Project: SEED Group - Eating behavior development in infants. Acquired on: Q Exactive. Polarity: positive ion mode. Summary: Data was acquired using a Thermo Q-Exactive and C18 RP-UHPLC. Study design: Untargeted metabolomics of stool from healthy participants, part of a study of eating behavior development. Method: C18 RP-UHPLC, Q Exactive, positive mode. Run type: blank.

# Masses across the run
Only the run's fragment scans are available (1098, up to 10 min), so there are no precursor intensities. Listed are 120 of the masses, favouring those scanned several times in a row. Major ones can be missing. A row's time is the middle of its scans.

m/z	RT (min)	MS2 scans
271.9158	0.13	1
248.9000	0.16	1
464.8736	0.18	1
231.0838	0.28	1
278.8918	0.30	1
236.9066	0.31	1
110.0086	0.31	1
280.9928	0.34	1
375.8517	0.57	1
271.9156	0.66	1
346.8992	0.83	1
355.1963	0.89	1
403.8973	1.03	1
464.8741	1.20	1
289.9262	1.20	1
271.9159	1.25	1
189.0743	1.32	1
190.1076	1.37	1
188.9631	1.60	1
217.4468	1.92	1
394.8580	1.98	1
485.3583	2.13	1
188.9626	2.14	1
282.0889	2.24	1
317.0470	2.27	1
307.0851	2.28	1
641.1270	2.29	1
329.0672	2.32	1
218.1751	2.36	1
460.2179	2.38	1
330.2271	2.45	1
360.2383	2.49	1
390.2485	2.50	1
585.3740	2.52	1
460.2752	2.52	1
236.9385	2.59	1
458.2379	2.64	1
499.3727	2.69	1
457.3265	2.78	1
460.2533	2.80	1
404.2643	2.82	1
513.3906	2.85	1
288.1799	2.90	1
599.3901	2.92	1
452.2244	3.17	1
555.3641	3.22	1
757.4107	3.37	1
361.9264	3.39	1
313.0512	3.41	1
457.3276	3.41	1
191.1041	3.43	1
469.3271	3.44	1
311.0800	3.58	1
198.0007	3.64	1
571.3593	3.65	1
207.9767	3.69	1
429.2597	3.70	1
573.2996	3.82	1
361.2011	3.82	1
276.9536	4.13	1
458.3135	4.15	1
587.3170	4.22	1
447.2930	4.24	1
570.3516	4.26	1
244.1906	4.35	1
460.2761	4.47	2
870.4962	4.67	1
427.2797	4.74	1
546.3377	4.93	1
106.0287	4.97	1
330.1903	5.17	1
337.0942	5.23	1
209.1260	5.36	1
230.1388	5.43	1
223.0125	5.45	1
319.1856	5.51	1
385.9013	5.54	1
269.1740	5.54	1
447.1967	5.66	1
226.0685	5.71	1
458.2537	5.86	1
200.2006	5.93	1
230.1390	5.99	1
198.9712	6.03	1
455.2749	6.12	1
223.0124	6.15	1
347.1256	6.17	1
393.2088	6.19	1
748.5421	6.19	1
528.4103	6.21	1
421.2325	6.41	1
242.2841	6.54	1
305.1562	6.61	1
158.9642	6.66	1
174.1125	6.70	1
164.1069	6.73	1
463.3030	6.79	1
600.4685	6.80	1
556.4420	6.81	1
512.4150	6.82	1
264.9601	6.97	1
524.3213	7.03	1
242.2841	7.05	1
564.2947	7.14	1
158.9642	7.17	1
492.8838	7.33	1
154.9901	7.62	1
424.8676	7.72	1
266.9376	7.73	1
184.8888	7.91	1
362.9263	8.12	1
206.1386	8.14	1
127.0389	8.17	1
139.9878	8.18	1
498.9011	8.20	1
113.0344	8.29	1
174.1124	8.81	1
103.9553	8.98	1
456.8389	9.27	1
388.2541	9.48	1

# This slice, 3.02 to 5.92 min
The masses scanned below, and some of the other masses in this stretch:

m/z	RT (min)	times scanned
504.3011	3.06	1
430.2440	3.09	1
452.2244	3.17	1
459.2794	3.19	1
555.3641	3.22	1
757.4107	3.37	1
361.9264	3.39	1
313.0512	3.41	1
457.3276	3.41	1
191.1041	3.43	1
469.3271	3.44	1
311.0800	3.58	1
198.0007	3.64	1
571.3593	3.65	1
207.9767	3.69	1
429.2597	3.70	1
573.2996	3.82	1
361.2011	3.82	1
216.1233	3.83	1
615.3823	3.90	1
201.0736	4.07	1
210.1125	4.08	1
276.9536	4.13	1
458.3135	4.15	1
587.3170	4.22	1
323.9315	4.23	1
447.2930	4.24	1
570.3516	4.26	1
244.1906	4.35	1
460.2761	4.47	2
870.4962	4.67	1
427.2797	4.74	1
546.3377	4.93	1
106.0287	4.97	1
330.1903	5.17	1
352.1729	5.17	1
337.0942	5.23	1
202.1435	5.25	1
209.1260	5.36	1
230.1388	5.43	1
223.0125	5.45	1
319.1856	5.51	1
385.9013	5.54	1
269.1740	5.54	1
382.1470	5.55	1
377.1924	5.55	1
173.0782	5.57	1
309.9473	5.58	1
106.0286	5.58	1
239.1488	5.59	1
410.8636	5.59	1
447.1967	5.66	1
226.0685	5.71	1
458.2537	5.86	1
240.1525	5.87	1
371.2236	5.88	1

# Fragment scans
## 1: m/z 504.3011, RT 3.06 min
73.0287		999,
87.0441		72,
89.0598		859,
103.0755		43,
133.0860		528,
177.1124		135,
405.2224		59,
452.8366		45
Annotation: C21H46NO12+; most likely C21H42O12 as [M+NH4]+. No structure assigned. Class: Carboxylic acids and derivatives.
Fragment ions:
- 177.1124 = C8H17O4+
- 133.0860 = C6H13O3+
- 103.0755 = C5H11O2+
- 89.0598 = C4H9O2+
- 87.0441 = C4H7O2+
- 73.0287 = C3H5O2+

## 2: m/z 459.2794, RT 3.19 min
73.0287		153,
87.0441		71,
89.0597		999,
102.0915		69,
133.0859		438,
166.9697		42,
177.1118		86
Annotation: decaethylene glycol, OCCOCCOCCOCCOCCOCCOCCOCCOCCOCCO; C20H42O11, [M+H]+. No standard was run. Class: Organooxygen compounds.
Chance of each structure for C20H42O11 [M+H]+:
- decaethylene glycol, OCCOCCOCCOCCOCCOCCOCCOCCOCCOCCO: 0.91
- other: 0.09
Fragment ions:
- 177.1118 = C8H17O4+ from *CCOCCOCCOCCO
- 133.0859 = C6H13O3+ from *CCOCCOCCO
- 89.0597 = C4H9O2+ from *CCOCCO
- 87.0441 = C4H7O2+
- 73.0287 = C3H5O2+

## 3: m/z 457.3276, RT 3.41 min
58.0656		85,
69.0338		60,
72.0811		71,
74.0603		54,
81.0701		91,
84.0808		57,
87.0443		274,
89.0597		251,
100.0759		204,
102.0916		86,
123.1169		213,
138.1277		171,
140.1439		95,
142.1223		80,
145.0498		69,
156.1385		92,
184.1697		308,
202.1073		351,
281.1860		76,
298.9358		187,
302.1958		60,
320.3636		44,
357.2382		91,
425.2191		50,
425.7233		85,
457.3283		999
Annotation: C24H45N2O6+; most likely C24H44N2O6 as [M+H]+. No structure assigned.
Fragment ions:
- 457.3283 = C24H45N2O6+ (precursor)
- 357.2382 = C18H33N2O5+
- 302.1958 = C15H28NO5+
- 281.1860 = C15H25N2O3+
- 202.1073 = C9H16NO4+
- 184.1697 = C11H22NO+
- 156.1385 = C9H18NO+
- 145.0498 = C6H9O4+
- 142.1223 = C8H16NO+
- 140.1439 = C9H18N+
- 138.1277 = C9H16N+
- 123.1169 = C9H15+
- 102.0916 = C5H12NO+
- 100.0759 = C5H10NO+
- 87.0443 = C4H7O2+
- 84.0808 = C5H10N+
- 81.0701 = C6H9+
- 74.0603 = C3H8NO+
- 72.0811 = C4H10N+
- 69.0338 = C4H5O+
- 58.0656 = C3H8N+

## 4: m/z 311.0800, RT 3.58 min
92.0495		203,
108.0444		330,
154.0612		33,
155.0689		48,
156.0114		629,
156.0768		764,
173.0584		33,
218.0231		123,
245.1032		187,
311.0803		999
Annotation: Neutral formula C12H14N4O4S ([M+H]+); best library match Sulfadimethoxine, SMILES COc1cc(NS(=O)(=O)c2ccc(N)cc2)nc(OC)n1. The spectrum does not separate it from Sulfadoxine (COc1ncnc(NS(=O)(=O)c2ccc(N)cc2)c1OC). Class: Benzene and substituted derivatives.
Fragment ions:
- 311.0803 = C12H15N4O4S+ (precursor)
- 245.1032 = C12H13N4O2+ (loss of H2O2S)
- 218.0231 = C6H8N3O4S+ (loss of C6H7N)
- 156.0768 = C6H10N3O2+
- 156.0114 = C6H6NO2S+
- 154.0612 = C6H8N3O2+
- 108.0444 = C6H6NO+
- 92.0495 = C6H6N+

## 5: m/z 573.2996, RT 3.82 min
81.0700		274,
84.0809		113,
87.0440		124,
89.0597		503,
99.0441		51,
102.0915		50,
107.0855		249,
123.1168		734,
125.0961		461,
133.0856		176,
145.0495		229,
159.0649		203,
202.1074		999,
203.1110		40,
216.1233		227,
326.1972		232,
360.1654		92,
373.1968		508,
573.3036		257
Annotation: Fragments with one fitting formula: 125.0961 C8H13O+, 123.1168 C9H15+, 107.0855 C8H11+, 102.0915 C5H12NO+, 99.0441 C5H7O2+, 89.0597 C4H9O2+, 87.0440 C4H7O2+, 84.0809 C5H10N+, 81.0700 C6H9+. Possible markers: 89.0597 (polyethylene glycol unit). Tentative formulas, best first: C27H45N2O11+ 0.13. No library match.

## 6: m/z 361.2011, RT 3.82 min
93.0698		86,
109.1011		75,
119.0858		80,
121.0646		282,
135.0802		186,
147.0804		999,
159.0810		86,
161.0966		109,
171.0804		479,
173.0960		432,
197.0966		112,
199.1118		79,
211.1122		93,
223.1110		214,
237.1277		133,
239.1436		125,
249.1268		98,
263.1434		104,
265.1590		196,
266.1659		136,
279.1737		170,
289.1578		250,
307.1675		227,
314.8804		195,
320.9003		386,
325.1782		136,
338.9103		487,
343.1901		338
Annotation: C21H29O5+; most likely C21H28O5 as [M+H]+. No structure assigned. Class: Steroids and steroid derivatives.
Chance of each structure for C21H28O5 [M+H]+:
- prednisolone, CC12C=CC(=O)C=C1CCC1C2C(O)CC2(C)C1CCC2(O)C(=O)CO: 0.23
- CC12C=CC(=O)C=C1C(O)CC1C2CCC2(C)C1CCC2(O)C(=O)CO: 0.04
- CC12C=CC(=O)C=C1CCC1C2CCC2(C)C(O)(C(=O)CO)CCC12O: 0.03
- other: 0.70
Fragment ions:
- 343.1901 = C21H27O4+ (loss of H2O)
- 325.1782 = C21H25O3+ (loss of 2 H2O)
- 289.1578 = C21H21O+
- 279.1737 = C20H23O+
- 266.1659 = C19H22O+•
- 265.1590 = C19H21O+
- 263.1434 = C19H19O+
- 249.1268 = C18H17O+
- 239.1436 = C17H19O+
- 211.1122 = C15H15O+
- 199.1118 = C14H15O+
- 197.0966 = C14H13O+
- 173.0960 = C12H13O+
- 171.0804 = C12H11O+
- 161.0966 = C11H13O+
- 159.0810 = C11H11O+
- 147.0804 = C10H11O+
- 135.0802 = C9H11O+
- 121.0646 = C8H9O+
- 119.0858 = C9H11+
- 109.1011 = C8H13+
- 93.0698 = C7H9+

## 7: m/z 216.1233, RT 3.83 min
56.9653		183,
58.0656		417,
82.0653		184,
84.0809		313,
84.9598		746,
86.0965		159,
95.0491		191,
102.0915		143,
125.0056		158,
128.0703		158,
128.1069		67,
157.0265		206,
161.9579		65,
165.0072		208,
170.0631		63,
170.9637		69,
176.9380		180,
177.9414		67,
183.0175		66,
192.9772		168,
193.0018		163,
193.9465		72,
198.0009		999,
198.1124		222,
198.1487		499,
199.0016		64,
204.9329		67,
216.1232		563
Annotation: Precursor loses H2O to 198.1124, C5H8O4 to 84.0809. Fragments with one fitting formula: 128.1069 C7H14NO+, 102.0915 C5H12NO+, 95.0491 C6H7O+, 86.0965 C5H12N+, 84.0809 C5H10N+, 82.0653 C5H8N+, 58.0656 C3H8N+. Possible markers: 86.0965 (leucine or isoleucine immonium), 84.0809 (lysine or pipecolate immonium). Formula: undetermined. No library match.

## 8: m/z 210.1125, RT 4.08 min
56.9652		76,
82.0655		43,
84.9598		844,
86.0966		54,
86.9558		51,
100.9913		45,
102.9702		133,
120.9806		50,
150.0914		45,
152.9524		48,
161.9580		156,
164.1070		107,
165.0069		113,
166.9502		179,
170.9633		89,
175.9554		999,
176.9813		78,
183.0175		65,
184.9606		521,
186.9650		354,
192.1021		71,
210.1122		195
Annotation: Tentative composition C11H16NO3+. Some main peaks are unassigned, so the spectrum may be mixed.

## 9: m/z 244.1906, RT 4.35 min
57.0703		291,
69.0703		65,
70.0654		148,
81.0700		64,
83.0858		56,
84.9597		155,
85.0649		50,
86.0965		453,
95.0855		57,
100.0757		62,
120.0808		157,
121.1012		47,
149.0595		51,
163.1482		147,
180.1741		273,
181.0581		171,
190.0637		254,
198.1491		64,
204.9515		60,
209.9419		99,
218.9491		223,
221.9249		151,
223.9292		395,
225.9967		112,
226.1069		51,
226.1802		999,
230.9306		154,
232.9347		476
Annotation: C13H26NO3+; most likely C13H25NO3 as [M+H]+. No structure assigned.
Fragment ions:
- 226.1802 = C13H24NO2+ (loss of H2O)
- 198.1491 = C11H20NO2+ (loss of C2H6O)
- 180.1741 = C12H22N+ (loss of CH2O2 + H2O)
- 163.1482 = C12H19+
- 121.1012 = C9H13+
- 120.0808 = C8H10N+
- 100.0757 = C5H10NO+
- 95.0855 = C7H11+
- 86.0965 = C5H12N+
- 85.0649 = C5H9O+
- 83.0858 = C6H11+
- 81.0700 = C6H9+
- 70.0654 = C4H8N+
- 69.0703 = C5H9+
- 57.0703 = C4H9+

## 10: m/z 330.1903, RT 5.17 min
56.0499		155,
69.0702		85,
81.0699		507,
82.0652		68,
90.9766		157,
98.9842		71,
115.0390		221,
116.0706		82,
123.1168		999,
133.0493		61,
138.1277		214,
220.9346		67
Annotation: C16H28NO6+; most likely C16H27NO6 as [M+H]+. No structure assigned. Class: Fatty Acyls.
Fragment ions:
- 138.1277 = C9H16N+
- 133.0493 = C5H9O4+
- 123.1168 = C9H15+
- 116.0706 = C5H10NO2+
- 115.0390 = C5H7O3+
- 82.0652 = C5H8N+
- 81.0699 = C6H9+
- 69.0702 = C5H9+
- 56.0499 = C3H6N+

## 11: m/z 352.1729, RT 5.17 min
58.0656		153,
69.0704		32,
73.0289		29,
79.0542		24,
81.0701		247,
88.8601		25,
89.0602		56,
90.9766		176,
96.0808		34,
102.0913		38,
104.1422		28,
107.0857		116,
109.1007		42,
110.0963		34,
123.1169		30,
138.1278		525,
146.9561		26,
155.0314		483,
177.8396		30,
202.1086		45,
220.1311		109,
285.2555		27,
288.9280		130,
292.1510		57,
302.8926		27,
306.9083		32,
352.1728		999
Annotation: Elutes with scan 10, and together they fit one molecule, C16H27NO6, as [M+H]+ there and [M+Na]+ here. That would make the ion C16H27NNaO6+.
Fragment ions:
- 352.1728 = C16H27NNaO6+ (precursor)
- 292.1510 = C14H23NNaO4+ (loss of C2H4O2)
- 220.1311 = C11H19NNaO2+
- 155.0314 = C5H8NaO4+
- 138.1278 = C9H16N+
- 123.1169 = C9H15+
- 110.0963 = C7H12N+
- 109.1007 = C8H13+
- 107.0857 = C8H11+
- 102.0913 = C5H12NO+
- 96.0808 = C6H10N+
- 89.0602 = C4H9O2+
- 81.0701 = C6H9+
- 79.0542 = C6H7+
- 73.0289 = C3H5O2+
- 69.0704 = C5H9+
- 58.0656 = C3H8N+

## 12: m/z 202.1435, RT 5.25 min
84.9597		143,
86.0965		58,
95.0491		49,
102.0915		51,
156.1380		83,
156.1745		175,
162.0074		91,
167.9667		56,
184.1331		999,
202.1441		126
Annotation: Composition C10H20NO3+; not identified further.
Fragment ions:
- 202.1441 = C10H20NO3+ (precursor)
- 184.1331 = C10H18NO2+ (loss of H2O)
- 156.1380 = C9H18NO+ (loss of CH2O2)
- 102.0915 = C5H12NO+
- 95.0491 = C6H7O+
- 86.0965 = C5H12N+

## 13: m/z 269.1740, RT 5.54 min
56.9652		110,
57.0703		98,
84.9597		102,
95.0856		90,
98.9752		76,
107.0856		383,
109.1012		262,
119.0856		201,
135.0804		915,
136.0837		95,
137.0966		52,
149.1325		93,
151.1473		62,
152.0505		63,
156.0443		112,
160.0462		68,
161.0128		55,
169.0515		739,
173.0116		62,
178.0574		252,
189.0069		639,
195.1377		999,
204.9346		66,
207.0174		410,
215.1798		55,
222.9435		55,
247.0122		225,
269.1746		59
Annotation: Composition C15H25O4+; not identified further. A better scan would help confirm this.
Fragment ions:
- 269.1746 = C15H25O4+ (precursor)
- 195.1377 = C12H19O2+ (loss of C3H6O2)
- 151.1473 = C11H19+
- 149.1325 = C11H17+
- 137.0966 = C9H13O+
- 135.0804 = C9H11O+
- 119.0856 = C9H11+
- 109.1012 = C8H13+
- 107.0856 = C8H11+
- 95.0856 = C7H11+
- 57.0703 = C4H9+

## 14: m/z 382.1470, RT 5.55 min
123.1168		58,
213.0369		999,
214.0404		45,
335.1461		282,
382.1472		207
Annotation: Tentative composition C16H25NNaO8+.
Fragment ions:
- 382.1472 = C16H25NNaO8+ (precursor)
- 213.0369 = C7H10NaO6+
- 123.1168 = C9H15+

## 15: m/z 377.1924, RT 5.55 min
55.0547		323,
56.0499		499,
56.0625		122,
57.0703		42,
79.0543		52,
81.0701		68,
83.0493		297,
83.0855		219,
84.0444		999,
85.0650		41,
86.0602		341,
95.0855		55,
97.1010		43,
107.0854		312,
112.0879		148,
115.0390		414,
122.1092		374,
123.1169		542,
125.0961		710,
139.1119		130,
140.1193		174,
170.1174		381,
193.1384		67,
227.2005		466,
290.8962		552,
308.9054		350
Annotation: Tentative composition C19H30NaO6+. A better scan would help confirm this.
Fragment ions:
- 227.2005 = C14H27O2+
- 139.1119 = C9H15O+
- 125.0961 = C8H13O+
- 123.1169 = C9H15+
- 115.0390 = C5H7O3+
- 107.0854 = C8H11+
- 97.1010 = C7H13+
- 95.0855 = C7H11+
- 85.0650 = C5H9O+
- 83.0855 = C6H11+
- 83.0493 = C5H7O+
- 81.0701 = C6H9+
- 79.0543 = C6H7+
- 57.0703 = C4H9+
- 55.0547 = C4H7+

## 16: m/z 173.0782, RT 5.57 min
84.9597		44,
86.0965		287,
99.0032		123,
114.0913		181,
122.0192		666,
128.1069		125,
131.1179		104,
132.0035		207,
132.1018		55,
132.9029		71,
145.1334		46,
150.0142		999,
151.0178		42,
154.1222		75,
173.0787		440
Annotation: Formula: undetermined. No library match.

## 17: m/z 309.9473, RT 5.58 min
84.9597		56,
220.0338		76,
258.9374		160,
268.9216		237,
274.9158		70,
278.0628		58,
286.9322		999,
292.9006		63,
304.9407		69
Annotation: Likely inorganic or metal-containing ion.

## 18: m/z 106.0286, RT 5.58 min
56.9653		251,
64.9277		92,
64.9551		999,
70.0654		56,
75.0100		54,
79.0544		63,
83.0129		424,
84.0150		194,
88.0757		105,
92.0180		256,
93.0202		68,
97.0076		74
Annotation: Formula: undetermined. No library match.

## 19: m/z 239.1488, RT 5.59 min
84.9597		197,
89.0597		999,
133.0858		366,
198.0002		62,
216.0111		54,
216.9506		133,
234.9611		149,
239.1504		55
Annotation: Likely pentaethylene glycol, OCCOCCOCCOCCOCCO (C10H22O6, [M+H]+). Class: Organooxygen compounds.
Chance of each structure for C10H22O6 [M+H]+:
- pentaethylene glycol, OCCOCCOCCOCCOCCO: 0.87
- other: 0.13
Fragment ions:
- 239.1504 = C10H23O6+ (precursor)
- 133.0858 = C6H13O3+ from *CCOCCOCCO
- 89.0597 = C4H9O2+ from *CCOCCO

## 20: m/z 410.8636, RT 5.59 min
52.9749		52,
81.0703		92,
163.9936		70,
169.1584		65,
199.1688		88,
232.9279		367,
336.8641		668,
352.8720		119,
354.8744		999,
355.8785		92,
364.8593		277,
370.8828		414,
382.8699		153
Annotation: Likely inorganic or metal-containing ion.

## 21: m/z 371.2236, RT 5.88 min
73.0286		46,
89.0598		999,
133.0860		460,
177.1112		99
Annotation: Fragments with one fitting formula: 133.0860 C6H13O3+, 89.0598 C4H9O2+. Possible markers: 133.0860 (polyethylene glycol unit), 89.0598 (polyethylene glycol unit). Tentative formulas, best first: C20H35O4S+ 0.18. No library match.

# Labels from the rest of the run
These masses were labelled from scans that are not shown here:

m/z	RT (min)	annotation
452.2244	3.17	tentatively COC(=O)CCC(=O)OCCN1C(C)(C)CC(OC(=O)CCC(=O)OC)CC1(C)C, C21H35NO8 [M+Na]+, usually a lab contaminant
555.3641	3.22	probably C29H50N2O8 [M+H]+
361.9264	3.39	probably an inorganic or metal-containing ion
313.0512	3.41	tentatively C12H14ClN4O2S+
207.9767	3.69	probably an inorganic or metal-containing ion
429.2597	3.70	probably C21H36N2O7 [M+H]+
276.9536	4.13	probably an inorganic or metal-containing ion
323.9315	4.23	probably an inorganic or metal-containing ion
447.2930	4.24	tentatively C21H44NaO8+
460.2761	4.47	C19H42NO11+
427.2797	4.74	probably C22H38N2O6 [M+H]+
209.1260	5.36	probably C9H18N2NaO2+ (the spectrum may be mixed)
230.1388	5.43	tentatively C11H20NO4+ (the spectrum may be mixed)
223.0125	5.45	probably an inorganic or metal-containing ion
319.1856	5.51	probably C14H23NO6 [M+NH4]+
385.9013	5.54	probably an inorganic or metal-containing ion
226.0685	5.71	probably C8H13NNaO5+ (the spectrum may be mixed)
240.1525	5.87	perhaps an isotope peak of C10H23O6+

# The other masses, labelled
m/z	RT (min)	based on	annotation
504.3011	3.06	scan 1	probably C21H42O12 [M+NH4]+
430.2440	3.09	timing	probably [M+H]+ of the molecule that gives 452.2244 (C21H35NO8), usually a lab contaminant
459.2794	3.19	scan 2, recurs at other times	decaethylene glycol, C20H42O11 [M+H]+, usually a lab contaminant (perhaps background, or a peak's tail)
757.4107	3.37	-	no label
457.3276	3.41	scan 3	probably C24H44N2O6 [M+H]+
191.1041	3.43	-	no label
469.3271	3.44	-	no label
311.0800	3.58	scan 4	putatively Sulfadimethoxine or an isomer, C12H14N4O4S [M+H]+, often an added standard
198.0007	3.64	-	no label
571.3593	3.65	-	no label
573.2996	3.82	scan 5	no label
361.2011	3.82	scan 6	probably C21H28O5 [M+H]+
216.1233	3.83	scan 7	no label
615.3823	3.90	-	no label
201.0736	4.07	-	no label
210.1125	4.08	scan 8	tentatively C11H16NO3+ (the spectrum may be mixed)
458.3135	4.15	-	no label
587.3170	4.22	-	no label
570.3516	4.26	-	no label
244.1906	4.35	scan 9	probably C13H25NO3 [M+H]+
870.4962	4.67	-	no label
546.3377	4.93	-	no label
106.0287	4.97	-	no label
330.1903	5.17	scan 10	probably C16H27NO6 [M+H]+
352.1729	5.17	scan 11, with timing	probably [M+Na]+ of the molecule that gives 330.1903 (C16H27NO6)
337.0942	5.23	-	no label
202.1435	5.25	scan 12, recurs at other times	C10H20NO3+ (perhaps background, or a peak's tail)
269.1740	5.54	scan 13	probably C15H25O4+
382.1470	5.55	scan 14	tentatively C16H25NNaO8+
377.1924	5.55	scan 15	tentatively C19H30NaO6+
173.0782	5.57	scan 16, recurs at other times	no label (perhaps background, or a peak's tail)
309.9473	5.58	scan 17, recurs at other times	probably an inorganic or metal-containing ion (perhaps background, or a peak's tail)
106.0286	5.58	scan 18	no label
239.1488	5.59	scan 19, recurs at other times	likely pentaethylene glycol, C10H22O6 [M+H]+, usually a lab contaminant (perhaps background, or a peak's tail)
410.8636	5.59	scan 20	probably an inorganic or metal-containing ion
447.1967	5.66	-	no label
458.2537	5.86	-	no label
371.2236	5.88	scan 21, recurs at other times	no label (perhaps background, or a peak's tail)

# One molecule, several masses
- At 3.17 min, 2 masses probably come from one molecule, tentatively COC(=O)CCC(=O)OCCN1C(C)(C)CC(OC(=O)CCC(=O)OC)CC1(C)C (C21H35NO8), usually a lab contaminant: 452.2244 [M+Na]+ and 430.2440 [M+H]+.
- At 5.17 min, 2 masses probably come from one molecule, C16H27NO6: 330.1903 [M+H]+ and 352.1729 [M+Na]+.